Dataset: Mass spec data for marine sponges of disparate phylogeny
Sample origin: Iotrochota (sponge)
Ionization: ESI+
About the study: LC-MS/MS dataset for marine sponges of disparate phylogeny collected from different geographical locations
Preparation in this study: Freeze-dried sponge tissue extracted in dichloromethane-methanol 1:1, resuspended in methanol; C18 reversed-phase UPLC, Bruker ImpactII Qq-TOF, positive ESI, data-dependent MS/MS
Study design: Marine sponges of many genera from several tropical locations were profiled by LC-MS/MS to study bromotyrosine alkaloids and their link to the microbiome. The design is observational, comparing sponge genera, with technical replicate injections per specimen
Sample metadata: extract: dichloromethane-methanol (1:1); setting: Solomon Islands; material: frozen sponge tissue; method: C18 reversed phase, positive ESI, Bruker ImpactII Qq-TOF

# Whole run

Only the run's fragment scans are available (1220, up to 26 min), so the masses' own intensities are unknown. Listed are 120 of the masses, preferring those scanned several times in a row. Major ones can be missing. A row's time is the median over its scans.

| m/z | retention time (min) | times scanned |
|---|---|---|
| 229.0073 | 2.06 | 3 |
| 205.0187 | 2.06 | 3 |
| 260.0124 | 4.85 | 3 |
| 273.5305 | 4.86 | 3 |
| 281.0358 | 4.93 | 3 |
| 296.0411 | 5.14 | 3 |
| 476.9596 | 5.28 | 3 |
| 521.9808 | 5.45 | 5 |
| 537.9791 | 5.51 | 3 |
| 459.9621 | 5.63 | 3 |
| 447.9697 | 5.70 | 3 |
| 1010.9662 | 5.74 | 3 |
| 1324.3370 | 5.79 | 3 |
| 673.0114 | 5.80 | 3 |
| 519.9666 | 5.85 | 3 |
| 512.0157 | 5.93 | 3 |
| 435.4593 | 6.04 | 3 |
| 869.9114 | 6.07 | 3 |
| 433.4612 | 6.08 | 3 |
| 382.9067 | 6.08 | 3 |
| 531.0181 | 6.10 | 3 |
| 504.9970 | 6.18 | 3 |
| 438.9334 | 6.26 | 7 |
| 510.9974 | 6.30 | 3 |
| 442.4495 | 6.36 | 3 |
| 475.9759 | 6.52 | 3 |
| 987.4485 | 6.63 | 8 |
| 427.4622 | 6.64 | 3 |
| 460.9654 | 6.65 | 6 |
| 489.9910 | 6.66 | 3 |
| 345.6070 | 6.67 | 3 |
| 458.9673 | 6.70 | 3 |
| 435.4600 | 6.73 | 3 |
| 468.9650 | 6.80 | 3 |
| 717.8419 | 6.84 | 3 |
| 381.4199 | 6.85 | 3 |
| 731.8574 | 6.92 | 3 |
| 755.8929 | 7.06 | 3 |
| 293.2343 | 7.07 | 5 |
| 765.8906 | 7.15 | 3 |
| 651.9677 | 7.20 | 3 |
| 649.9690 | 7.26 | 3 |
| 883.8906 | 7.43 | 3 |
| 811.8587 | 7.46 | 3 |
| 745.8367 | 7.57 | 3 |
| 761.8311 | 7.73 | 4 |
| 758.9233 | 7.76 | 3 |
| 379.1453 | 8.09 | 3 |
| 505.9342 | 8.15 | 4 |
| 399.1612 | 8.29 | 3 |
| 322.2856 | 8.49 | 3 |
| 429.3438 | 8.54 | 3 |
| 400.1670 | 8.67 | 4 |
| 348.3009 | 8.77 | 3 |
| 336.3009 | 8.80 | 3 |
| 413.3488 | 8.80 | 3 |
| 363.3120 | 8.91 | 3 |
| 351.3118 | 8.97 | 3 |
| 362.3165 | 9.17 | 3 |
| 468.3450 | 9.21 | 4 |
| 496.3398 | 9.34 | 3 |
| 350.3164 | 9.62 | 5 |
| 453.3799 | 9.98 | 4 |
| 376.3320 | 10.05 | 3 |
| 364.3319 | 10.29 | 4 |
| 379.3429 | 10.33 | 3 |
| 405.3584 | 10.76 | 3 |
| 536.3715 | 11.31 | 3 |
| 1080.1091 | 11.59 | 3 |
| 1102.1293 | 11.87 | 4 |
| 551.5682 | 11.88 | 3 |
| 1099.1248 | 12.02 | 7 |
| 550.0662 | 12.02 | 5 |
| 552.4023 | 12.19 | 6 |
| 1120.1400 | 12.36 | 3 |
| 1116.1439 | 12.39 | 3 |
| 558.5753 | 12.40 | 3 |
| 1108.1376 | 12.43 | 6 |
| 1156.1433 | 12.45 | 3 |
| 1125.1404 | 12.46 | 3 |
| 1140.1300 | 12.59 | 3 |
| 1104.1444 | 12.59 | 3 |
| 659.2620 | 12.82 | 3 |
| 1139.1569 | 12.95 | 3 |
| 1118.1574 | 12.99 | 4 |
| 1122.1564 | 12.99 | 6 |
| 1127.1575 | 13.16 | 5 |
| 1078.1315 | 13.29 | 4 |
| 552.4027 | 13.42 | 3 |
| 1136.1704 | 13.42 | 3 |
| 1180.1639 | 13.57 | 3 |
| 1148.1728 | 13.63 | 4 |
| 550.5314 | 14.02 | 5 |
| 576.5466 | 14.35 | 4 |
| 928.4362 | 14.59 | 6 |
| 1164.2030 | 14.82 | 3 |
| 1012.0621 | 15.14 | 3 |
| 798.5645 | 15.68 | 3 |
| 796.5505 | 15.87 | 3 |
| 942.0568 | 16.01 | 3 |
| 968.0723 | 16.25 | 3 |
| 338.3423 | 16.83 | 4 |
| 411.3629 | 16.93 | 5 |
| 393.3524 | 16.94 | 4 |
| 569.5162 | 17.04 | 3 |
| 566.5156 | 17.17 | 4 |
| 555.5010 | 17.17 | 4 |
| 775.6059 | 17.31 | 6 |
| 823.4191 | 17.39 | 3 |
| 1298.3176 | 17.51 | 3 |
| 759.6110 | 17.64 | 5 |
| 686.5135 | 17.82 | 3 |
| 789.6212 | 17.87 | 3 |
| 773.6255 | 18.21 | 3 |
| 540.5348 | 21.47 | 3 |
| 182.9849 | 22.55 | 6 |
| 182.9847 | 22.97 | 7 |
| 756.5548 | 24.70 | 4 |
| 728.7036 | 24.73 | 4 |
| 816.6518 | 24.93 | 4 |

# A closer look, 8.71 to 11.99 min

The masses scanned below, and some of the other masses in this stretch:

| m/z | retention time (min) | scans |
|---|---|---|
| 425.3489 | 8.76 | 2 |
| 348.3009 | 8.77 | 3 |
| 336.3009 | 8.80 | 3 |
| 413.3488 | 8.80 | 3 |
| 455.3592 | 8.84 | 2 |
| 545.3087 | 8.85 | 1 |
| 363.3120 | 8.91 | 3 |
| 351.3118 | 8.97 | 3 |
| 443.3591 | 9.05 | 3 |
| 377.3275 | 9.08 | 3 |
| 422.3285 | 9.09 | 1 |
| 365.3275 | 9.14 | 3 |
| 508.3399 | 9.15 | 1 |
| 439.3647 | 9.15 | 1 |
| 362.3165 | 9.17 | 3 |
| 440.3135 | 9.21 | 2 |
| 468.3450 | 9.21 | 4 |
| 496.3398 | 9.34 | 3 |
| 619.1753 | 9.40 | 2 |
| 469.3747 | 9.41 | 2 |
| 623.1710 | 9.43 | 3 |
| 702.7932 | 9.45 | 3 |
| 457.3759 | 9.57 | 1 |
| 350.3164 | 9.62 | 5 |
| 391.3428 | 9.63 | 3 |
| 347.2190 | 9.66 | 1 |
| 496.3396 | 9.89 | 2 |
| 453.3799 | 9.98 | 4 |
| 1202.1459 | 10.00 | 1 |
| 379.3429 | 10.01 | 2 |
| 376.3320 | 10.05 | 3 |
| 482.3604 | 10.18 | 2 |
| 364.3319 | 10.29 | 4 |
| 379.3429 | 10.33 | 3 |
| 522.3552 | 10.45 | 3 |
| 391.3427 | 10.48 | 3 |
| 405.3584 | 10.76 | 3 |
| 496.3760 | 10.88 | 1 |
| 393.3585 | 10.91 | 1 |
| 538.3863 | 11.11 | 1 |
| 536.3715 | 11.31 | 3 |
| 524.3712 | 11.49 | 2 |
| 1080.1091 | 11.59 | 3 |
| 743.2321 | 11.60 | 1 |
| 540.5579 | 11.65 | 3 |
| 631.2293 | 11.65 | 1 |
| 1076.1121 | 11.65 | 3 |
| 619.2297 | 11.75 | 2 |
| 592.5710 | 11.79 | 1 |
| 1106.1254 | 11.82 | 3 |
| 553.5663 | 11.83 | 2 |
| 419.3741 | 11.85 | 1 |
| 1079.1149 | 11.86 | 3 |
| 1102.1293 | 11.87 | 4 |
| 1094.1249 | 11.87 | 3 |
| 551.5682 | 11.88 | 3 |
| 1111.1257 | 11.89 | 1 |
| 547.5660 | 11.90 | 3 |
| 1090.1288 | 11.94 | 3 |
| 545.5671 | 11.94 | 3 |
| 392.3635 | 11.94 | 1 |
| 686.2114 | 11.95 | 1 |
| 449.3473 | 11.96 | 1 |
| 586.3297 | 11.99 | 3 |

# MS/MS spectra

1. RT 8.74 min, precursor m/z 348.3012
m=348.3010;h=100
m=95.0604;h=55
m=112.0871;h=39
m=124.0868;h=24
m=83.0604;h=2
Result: Likely formula C21H37N3O ([M+H]+, ion C21H38N3O+). Confidence 0.91. Likely class: Fatty Acyls.
Fragment ions:
  83.0604 C4H7N2+
  95.0604 C5H7N2+
  112.0871 C5H10N3+
  124.0868 C6H10N3+
  348.3010 C21H38N3O+ precursor

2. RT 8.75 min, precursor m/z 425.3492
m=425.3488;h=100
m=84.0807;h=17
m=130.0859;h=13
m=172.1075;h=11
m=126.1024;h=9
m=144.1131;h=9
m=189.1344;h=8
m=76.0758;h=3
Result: Likely formula C23H44N4O3 ([M+H]+, ion C23H45N4O3+). Confidence 0.76. Likely class: Carboxylic acids and derivatives.
Fragment ions:
  76.0758 C3H10NO+
  84.0807 C5H10N+
  126.1024 C6H12N3+
  130.0859 C6H12NO2+
  144.1131 C6H14N3O+
  172.1075 C7H14N3O2+
  189.1344 C7H17N4O2+
  425.3488 C23H45N4O3+ precursor

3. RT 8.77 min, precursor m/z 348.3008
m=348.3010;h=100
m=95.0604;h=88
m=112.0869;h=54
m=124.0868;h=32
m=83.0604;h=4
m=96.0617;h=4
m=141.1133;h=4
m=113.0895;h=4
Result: Likely formula C21H37N3O ([M+H]+, ion C21H38N3O+). Confidence 0.91. Likely class: Fatty Acyls.
Fragment ions:
  83.0604 C4H7N2+
  95.0604 C5H7N2+
  112.0869 C5H10N3+
  124.0868 C6H10N3+
  348.3010 C21H38N3O+ precursor

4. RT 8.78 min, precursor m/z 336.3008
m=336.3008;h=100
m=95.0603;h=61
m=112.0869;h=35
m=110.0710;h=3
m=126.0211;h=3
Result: Likely formula C20H37N3O ([M+H]+, ion C20H38N3O+). Confidence 1.00. Likely class: Fatty Acyls.
Fragment ions:
  95.0603 C5H7N2+
  110.0710 C5H8N3+
  112.0869 C5H10N3+
  336.3008 C20H38N3O+ precursor

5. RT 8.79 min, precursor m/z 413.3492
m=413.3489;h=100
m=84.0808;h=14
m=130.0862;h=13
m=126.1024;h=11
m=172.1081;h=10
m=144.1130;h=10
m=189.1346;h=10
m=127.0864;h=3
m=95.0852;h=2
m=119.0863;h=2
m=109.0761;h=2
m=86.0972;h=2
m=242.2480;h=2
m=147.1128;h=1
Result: Likely formula C22H44N4O3 ([M+H]+, ion C22H45N4O3+). Confidence 0.99. Likely class: Carboxylic acids and derivatives.
Candidates for C22H44N4O3 [M+H]+, with the chance of each:
  CCCCCCCCCCCCCCC(=O)NC(CCCCN=C(N)N)C(=O)O (in silico), p=23%
  something else, p=77%
Fragment ions:
  84.0808 C5H10N+
  86.0972 C5H12N+
  95.0852 C7H11+
  109.0761 C6H9N2+
  119.0863 C9H11+
  126.1024 C6H12N3+
  127.0864 C6H11N2O+
  130.0862 C6H12NO2+
  144.1130 C6H14N3O+
  147.1128 C6H15N2O2+
  172.1081 C7H14N3O2+
  189.1346 C7H17N4O2+
  242.2480 C15H32NO+ (C7H13N3O2 lost)
  413.3489 C22H45N4O3+ precursor

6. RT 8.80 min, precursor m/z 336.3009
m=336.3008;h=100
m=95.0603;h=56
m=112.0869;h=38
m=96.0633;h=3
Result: Likely formula C20H37N3O ([M+H]+, ion C20H38N3O+). Confidence 1.00. Likely class: Fatty Acyls.
Fragment ions:
  95.0603 C5H7N2+
  112.0869 C5H10N3+
  336.3008 C20H38N3O+ precursor

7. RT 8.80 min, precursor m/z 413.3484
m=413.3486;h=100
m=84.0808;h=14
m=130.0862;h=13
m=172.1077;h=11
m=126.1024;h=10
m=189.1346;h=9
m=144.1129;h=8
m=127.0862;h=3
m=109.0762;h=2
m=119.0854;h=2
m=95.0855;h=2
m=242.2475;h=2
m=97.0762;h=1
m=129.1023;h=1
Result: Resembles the [M+H]+ spectrum of Arg-C15:0 (CCCCCCCCCCCCCCC(=O)NC(CCCNC(=N)N)C(=O)O, m/z 399.3330); the precursor differs by +CH2. 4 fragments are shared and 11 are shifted. Formula C22H44N4O3, [M+H]+. Treat the relationship as a lead only.
Fragment ions:
  84.0808 C5H10N+
  95.0855 C7H11+
  97.0762 C5H9N2+
  109.0762 C6H9N2+
  126.1024 C6H12N3+
  127.0862 C6H11N2O+
  129.1023 C6H13N2O+
  130.0862 C6H12NO2+
  144.1129 C6H14N3O+
  172.1077 C7H14N3O2+
  189.1346 C7H17N4O2+
  242.2475 C15H32NO+ (C7H13N3O2 lost)
  413.3486 C22H45N4O3+ precursor

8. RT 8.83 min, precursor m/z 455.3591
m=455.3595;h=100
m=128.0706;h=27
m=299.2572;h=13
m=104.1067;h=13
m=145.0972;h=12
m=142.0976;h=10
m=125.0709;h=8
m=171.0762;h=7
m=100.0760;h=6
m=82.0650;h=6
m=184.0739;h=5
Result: Ranked ion formulas (unconfirmed): C24H47N4O4+ 0.68. Top candidate: [M+H]+ of C24H46N4O4. If C24H47N4O4+: fragment formulas: 299.2572 C18H35O3+, 171.0762 C7H11N2O3+, 145.0972 C6H13N2O2+, 142.0976 C6H12N3O+, 128.0706 C6H10NO2+, 125.0709 C6H9N2O+, 104.1067 C5H14NO+, 100.0760 C5H10NO+, 82.0650 C5H8N+.

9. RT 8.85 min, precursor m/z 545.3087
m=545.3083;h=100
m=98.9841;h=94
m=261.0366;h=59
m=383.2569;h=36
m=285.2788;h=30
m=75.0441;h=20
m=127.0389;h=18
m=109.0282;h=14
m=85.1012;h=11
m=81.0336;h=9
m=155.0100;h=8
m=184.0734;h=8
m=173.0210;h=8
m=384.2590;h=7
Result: A weak lead: LPI O-15:0, C24H49O11P, [M+H]+. Confidence 0.76.
Fragment ions:
  75.0441 C3H7O2+
  81.0336 C5H5O+
  85.1012 C6H13+
  98.9841 H4O4P+
  109.0282 C6H5O2+
  127.0389 C6H7O3+
  155.0100 C3H8O5P+
  173.0210 C3H10O6P+
  261.0366 C6H14O9P+
  285.2788 C18H37O2+
  545.3083 C24H50O11P+ precursor

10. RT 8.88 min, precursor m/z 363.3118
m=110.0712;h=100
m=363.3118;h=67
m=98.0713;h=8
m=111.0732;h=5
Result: Tentative composition C21H39N4O+. Confidence 0.55.
Candidates for C21H38N4O [M+H]+, with the chance of each:
  CCCCCCC=CCCCCCCCC(=O)NCCc1cnc(N)[nH]1 (in silico), p=12%
  something else, p=88%
Fragment ions:
  98.0713 C4H8N3+
  110.0712 C5H8N3+
  363.3118 C21H39N4O+ precursor

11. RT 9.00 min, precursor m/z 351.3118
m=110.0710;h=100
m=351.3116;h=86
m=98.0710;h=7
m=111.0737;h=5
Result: Tentative composition C20H39N4O+. Confidence 0.70.
Fragment ions:
  98.0710 C4H8N3+
  110.0710 C5H8N3+

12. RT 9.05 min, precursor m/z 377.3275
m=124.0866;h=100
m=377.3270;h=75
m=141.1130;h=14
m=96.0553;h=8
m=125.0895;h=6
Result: Likely formula C22H40N4O ([M+H]+, ion C22H41N4O+). Confidence 0.98.
Candidates for C22H40N4O [M+H]+, with the chance of each:
  CCCCCCC=CCCCCCCCC(=O)NCCCc1cnc(N)[nH]1 (in silico), p=21%
  something else, p=79%
Fragment ions:
  96.0553 C4H6N3+
  124.0866 C6H10N3+
  141.1130 C6H13N4+
  377.3270 C22H41N4O+ precursor

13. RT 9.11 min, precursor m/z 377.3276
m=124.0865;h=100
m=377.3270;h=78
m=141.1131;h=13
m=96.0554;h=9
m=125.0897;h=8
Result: Likely formula C22H40N4O ([M+H]+, ion C22H41N4O+). Confidence 0.98.
Candidates for C22H40N4O [M+H]+, with the chance of each:
  CCCCCCC=CCCCCCCCC(=O)NCCCc1cnc(N)[nH]1 (in silico), p=21%
  something else, p=79%
Fragment ions:
  96.0554 C4H6N3+
  124.0865 C6H10N3+
  141.1131 C6H13N4+
  377.3270 C22H41N4O+ precursor

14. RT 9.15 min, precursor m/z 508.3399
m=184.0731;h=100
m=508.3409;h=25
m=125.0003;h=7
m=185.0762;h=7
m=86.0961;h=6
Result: Probably LPC 17:1, C25H50NO7P, as [M+H]+. Confidence 0.82.
Fragment ions:
  86.0961 C5H12N+
  125.0003 C2H6O4P+
  184.0731 C5H15NO4P+
  508.3409 C25H51NO7P+ precursor

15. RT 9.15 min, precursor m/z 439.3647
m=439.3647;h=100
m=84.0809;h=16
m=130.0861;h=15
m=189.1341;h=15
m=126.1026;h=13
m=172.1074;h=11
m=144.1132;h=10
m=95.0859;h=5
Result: Likely formula C24H46N4O3 ([M+H]+, ion C24H47N4O3+). Confidence 0.85. Likely class: Carboxylic acids and derivatives.
Fragment ions:
  84.0809 C5H10N+
  95.0859 C7H11+
  126.1026 C6H12N3+
  130.0861 C6H12NO2+
  144.1132 C6H14N3O+
  172.1074 C7H14N3O2+
  189.1341 C7H17N4O2+
  439.3647 C24H47N4O3+ precursor

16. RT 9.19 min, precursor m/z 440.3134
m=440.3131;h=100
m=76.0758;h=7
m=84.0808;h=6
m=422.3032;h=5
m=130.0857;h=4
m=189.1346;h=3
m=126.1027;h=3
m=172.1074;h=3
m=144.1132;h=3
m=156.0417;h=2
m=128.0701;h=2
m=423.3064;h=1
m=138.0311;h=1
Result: By mass alone: 172.1074 C7H14N3O2+, 128.0701 C6H10NO2+, 84.0808 C5H10N+, 76.0758 C3H10NO+. Often a marker: 84.0808 (lysine or pipecolate immonium); isomers are possible.

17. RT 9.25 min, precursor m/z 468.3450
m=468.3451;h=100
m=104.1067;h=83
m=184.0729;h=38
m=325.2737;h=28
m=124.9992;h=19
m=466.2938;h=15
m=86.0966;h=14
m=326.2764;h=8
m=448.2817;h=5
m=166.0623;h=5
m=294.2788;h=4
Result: Probably LPC O-15:0, C23H50NO6P, as [M+H]+. Confidence 0.80.
Fragment ions:
  86.0966 C5H12N+
  104.1067 C5H14NO+
  124.9992 C2H6O4P+
  166.0623 C5H13NO3P+
  184.0729 C5H15NO4P+
  325.2737 C20H37O3+
  468.3451 C23H51NO6P+ precursor

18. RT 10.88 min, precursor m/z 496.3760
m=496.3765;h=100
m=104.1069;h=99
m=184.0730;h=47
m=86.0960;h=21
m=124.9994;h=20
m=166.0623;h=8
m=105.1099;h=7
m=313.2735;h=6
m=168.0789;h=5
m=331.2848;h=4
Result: Probably LPC O-17:0, C25H54NO6P, as [M+H]+. Confidence 0.79.
Fragment ions:
  86.0960 C5H12N+
  104.1069 C5H14NO+
  124.9994 C2H6O4P+
  166.0623 C5H13NO3P+
  168.0789 C5H15NO3P+
  184.0730 C5H15NO4P+
  313.2735 C19H37O3+
  496.3765 C25H55NO6P+ precursor

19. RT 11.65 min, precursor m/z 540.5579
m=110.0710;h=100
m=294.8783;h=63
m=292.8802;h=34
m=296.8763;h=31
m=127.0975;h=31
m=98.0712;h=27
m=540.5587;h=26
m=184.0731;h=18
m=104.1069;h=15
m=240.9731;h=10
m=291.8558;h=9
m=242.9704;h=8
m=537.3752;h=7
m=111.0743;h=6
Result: By mass alone: 127.0975 C5H11N4+, 110.0710 C5H8N3+, 104.1069 C5H14NO+, 98.0712 C4H8N3+. Often a marker: 110.0710 (histidine immonium), 104.1069 (choline); isomers are possible.

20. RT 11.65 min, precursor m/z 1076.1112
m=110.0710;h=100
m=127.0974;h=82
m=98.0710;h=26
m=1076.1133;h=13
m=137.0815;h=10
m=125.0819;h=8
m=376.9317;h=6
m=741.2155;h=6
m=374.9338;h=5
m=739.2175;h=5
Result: By mass alone: 127.0974 C5H11N4+, 125.0819 C5H9N4+, 110.0710 C5H8N3+, 98.0710 C4H8N3+. Often a marker: 110.0710 (histidine immonium); isomers are possible.

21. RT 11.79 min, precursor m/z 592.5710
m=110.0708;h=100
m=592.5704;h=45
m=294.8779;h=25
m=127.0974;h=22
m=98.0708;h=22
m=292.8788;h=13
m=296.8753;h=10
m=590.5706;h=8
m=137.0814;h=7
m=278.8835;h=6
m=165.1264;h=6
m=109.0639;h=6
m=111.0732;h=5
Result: By mass alone: 127.0974 C5H11N4+, 110.0708 C5H8N3+, 98.0708 C4H8N3+. Often a marker: 110.0708 (histidine immonium); isomers are possible.

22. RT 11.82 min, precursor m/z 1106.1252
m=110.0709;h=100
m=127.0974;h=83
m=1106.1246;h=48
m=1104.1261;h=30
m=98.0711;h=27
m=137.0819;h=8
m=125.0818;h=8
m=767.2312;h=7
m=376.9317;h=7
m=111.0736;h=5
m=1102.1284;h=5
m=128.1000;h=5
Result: By mass alone: 137.0819 C6H9N4+, 127.0974 C5H11N4+, 125.0818 C5H9N4+, 110.0709 C5H8N3+, 98.0711 C4H8N3+. Often a marker: 110.0709 (histidine immonium); isomers are possible.

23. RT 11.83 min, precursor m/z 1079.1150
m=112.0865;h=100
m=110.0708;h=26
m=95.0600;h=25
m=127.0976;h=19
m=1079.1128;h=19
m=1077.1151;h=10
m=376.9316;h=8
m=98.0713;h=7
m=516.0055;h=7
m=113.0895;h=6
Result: By mass alone: 127.0976 C5H11N4+, 112.0865 C5H10N3+, 110.0708 C5H8N3+, 98.0713 C4H8N3+, 95.0600 C5H7N2+. Often a marker: 110.0708 (histidine immonium); isomers are possible.

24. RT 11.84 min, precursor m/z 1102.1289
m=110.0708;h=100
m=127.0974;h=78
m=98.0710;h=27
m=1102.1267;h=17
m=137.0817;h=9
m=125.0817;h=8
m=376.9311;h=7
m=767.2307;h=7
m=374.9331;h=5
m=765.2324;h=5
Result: By mass alone: 137.0817 C6H9N4+, 127.0974 C5H11N4+, 125.0817 C5H9N4+, 110.0708 C5H8N3+, 98.0710 C4H8N3+. Often a marker: 110.0708 (histidine immonium); isomers are possible.

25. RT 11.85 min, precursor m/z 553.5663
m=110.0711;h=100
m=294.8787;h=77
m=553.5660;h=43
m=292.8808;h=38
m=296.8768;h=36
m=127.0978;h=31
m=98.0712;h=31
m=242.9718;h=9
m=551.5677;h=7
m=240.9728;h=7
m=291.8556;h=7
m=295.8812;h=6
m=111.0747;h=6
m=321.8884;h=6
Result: By mass alone: 127.0978 C5H11N4+, 110.0711 C5H8N3+, 98.0712 C4H8N3+. Often a marker: 110.0711 (histidine immonium); isomers are possible.

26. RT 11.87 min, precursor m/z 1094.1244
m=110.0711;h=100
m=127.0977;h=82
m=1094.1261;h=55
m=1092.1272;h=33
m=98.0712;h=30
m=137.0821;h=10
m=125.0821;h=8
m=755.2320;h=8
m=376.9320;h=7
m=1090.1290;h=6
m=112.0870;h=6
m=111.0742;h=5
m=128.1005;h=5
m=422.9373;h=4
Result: By mass alone: 137.0821 C6H9N4+, 127.0977 C5H11N4+, 125.0821 C5H9N4+, 110.0711 C5H8N3+, 98.0712 C4H8N3+. Often a marker: 110.0711 (histidine immonium); isomers are possible.

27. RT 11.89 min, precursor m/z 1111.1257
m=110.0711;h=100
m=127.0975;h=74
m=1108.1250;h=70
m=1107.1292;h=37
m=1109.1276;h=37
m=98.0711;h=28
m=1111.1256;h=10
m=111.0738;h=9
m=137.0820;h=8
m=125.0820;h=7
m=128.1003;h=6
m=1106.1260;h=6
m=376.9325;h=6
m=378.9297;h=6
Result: By mass alone: 137.0820 C6H9N4+, 127.0975 C5H11N4+, 125.0820 C5H9N4+, 110.0711 C5H8N3+, 98.0711 C4H8N3+. Often a marker: 110.0711 (histidine immonium); isomers are possible.

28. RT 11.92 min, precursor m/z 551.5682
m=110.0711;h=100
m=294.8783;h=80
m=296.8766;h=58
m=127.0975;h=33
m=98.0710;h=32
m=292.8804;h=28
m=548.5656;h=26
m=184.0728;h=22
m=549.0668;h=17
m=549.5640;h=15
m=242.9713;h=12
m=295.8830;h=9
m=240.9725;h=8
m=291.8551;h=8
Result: By mass alone: 127.0975 C5H11N4+, 110.0711 C5H8N3+, 98.0710 C4H8N3+. Often a marker: 110.0711 (histidine immonium); isomers are possible.

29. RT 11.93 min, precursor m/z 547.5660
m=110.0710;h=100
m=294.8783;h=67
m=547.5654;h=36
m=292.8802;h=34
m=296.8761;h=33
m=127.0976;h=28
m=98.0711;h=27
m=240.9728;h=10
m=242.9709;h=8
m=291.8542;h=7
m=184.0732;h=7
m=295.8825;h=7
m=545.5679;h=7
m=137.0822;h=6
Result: Reads as inorganic or metal-containing ion. Confidence 0.80.

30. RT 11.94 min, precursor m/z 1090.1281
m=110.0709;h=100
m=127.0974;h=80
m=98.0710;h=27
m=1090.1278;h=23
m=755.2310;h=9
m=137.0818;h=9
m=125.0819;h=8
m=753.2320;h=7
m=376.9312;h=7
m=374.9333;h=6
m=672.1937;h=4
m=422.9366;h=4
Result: By mass alone: 137.0818 C6H9N4+, 127.0974 C5H11N4+, 125.0819 C5H9N4+, 110.0709 C5H8N3+, 98.0710 C4H8N3+. Often a marker: 110.0709 (histidine immonium); isomers are possible.

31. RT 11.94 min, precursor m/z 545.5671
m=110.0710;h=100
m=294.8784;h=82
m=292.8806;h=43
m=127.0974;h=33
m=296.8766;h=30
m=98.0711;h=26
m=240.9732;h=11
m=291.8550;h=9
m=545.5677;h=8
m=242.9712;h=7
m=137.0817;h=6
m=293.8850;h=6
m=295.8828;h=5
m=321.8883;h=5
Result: Reads as inorganic or metal-containing ion. Confidence 0.80.

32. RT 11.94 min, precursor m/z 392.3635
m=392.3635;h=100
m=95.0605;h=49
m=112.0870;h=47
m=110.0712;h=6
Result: Tentative composition C24H46N3O+. Confidence 0.87.
Fragment ions:
  95.0605 C5H7N2+
  110.0712 C5H8N3+
  112.0870 C5H10N3+
  392.3635 C24H46N3O+ precursor

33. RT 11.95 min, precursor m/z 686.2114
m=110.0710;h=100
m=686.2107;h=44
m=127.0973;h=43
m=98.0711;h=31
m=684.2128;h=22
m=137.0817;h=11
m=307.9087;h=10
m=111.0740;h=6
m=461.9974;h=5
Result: By mass alone: 137.0817 C6H9N4+, 127.0973 C5H11N4+, 110.0710 C5H8N3+, 98.0711 C4H8N3+. Often a marker: 110.0710 (histidine immonium); isomers are possible.

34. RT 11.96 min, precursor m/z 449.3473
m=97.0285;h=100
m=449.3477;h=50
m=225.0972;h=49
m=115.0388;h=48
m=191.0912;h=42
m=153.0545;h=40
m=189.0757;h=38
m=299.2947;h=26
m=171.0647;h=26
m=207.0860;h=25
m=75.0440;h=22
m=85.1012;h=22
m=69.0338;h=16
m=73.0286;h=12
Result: Tentatively CCCCCCCCCCCCCCCCOCC(O)COC1C(O)C(O)C(O)C1O or a related isomer (C24H48O7, [M+H]+). Confidence 0.50.
Candidates for C24H48O7 [M+H]+, with the chance of each:
  CCCCCCCCCCCCCCCCOCC(O)COC1C(O)C(O)C(O)C1O, p=21%
  CCCCCC(C)CCCCCCCCCOCC(O)COC1C(O)C(O)C(O)C1O, p=5%
  something else, p=74%
Fragment ions:
  69.0338 C4H5O+
  73.0286 C3H5O2+
  75.0440 C3H7O2+
  85.1012 C6H13+
  97.0285 C5H5O2+
  115.0388 C5H7O3+
  153.0545 C8H9O3+
  171.0647 C8H11O4+
  189.0757 C8H13O5+
  191.0912 C8H15O5+
  207.0860 C8H15O6+
  225.0972 C8H17O7+
  299.2947 C19H39O2+ (C5H10O5 lost)
  449.3477 C24H49O7+ precursor

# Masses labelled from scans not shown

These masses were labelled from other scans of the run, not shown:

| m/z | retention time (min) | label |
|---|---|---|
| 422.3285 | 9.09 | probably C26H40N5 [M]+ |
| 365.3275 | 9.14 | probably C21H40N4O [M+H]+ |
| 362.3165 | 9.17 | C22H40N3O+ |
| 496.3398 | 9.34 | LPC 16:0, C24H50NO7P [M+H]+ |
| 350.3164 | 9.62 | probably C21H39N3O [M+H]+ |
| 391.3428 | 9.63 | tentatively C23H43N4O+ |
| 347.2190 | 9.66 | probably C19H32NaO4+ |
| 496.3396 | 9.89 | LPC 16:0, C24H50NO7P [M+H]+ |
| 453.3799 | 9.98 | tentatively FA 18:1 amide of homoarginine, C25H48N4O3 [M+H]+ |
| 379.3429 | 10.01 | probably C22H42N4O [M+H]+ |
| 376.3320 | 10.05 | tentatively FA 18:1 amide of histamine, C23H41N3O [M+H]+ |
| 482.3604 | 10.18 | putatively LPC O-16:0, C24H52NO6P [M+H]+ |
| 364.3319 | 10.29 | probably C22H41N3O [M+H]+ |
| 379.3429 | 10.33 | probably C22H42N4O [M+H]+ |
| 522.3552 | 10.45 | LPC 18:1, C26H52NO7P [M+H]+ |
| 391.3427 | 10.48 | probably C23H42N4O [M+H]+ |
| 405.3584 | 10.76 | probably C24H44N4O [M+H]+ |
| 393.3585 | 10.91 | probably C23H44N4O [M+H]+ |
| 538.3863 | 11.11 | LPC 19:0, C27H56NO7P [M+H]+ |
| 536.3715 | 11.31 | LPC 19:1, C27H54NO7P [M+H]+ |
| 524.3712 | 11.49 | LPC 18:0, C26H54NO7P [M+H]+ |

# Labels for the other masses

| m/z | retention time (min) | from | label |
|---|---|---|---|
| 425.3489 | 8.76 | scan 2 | probably C23H44N4O3 [M+H]+ |
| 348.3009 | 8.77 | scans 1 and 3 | probably C21H37N3O [M+H]+ |
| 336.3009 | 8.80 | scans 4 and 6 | probably C20H37N3O [M+H]+ |
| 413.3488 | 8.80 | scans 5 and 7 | probably C22H44N4O3 [M+H]+ |
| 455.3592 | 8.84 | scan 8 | unassigned |
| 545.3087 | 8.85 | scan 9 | tentatively LPI O-15:0, C24H49O11P [M+H]+ |
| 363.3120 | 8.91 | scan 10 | tentatively C21H39N4O+ |
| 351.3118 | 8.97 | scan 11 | tentatively C20H39N4O+ |
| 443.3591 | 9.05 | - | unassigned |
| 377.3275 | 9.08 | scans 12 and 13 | probably C22H40N4O [M+H]+ |
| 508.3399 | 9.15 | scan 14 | likely LPC 17:1, C25H50NO7P [M+H]+ |
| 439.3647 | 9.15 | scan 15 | probably C24H46N4O3 [M+H]+ |
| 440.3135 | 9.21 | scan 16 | unassigned |
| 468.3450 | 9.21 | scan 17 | likely LPC O-15:0, C23H50NO6P [M+H]+ |
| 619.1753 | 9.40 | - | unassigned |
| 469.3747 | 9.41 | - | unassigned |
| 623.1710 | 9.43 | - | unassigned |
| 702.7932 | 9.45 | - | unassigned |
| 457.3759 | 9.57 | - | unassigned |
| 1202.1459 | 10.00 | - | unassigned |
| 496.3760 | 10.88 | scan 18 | likely LPC O-17:0, C25H54NO6P [M+H]+ |
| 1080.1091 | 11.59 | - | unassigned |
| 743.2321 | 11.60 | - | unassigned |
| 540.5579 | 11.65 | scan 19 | unassigned |
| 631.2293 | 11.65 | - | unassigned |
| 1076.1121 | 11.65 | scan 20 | unassigned |
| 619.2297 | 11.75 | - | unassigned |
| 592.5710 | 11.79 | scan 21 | unassigned |
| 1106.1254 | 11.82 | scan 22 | unassigned |
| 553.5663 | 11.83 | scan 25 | unassigned |
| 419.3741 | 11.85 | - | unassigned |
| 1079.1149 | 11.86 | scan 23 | unassigned |
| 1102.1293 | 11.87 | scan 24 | unassigned |
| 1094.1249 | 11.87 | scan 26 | unassigned |
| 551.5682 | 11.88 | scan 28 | unassigned |
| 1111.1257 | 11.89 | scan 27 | unassigned |
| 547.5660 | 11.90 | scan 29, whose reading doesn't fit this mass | unassigned |
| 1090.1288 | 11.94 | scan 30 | unassigned |
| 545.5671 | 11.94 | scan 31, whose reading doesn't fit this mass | unassigned |
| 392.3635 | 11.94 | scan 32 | tentatively C24H46N3O+ |
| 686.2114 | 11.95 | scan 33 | unassigned |
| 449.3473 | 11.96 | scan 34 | tentatively CCCCCCCCCCCCCCCCOCC(O)COC1C(O)C(O)C(O)C1O or an isomer, C24H48O7 [M+H]+ |
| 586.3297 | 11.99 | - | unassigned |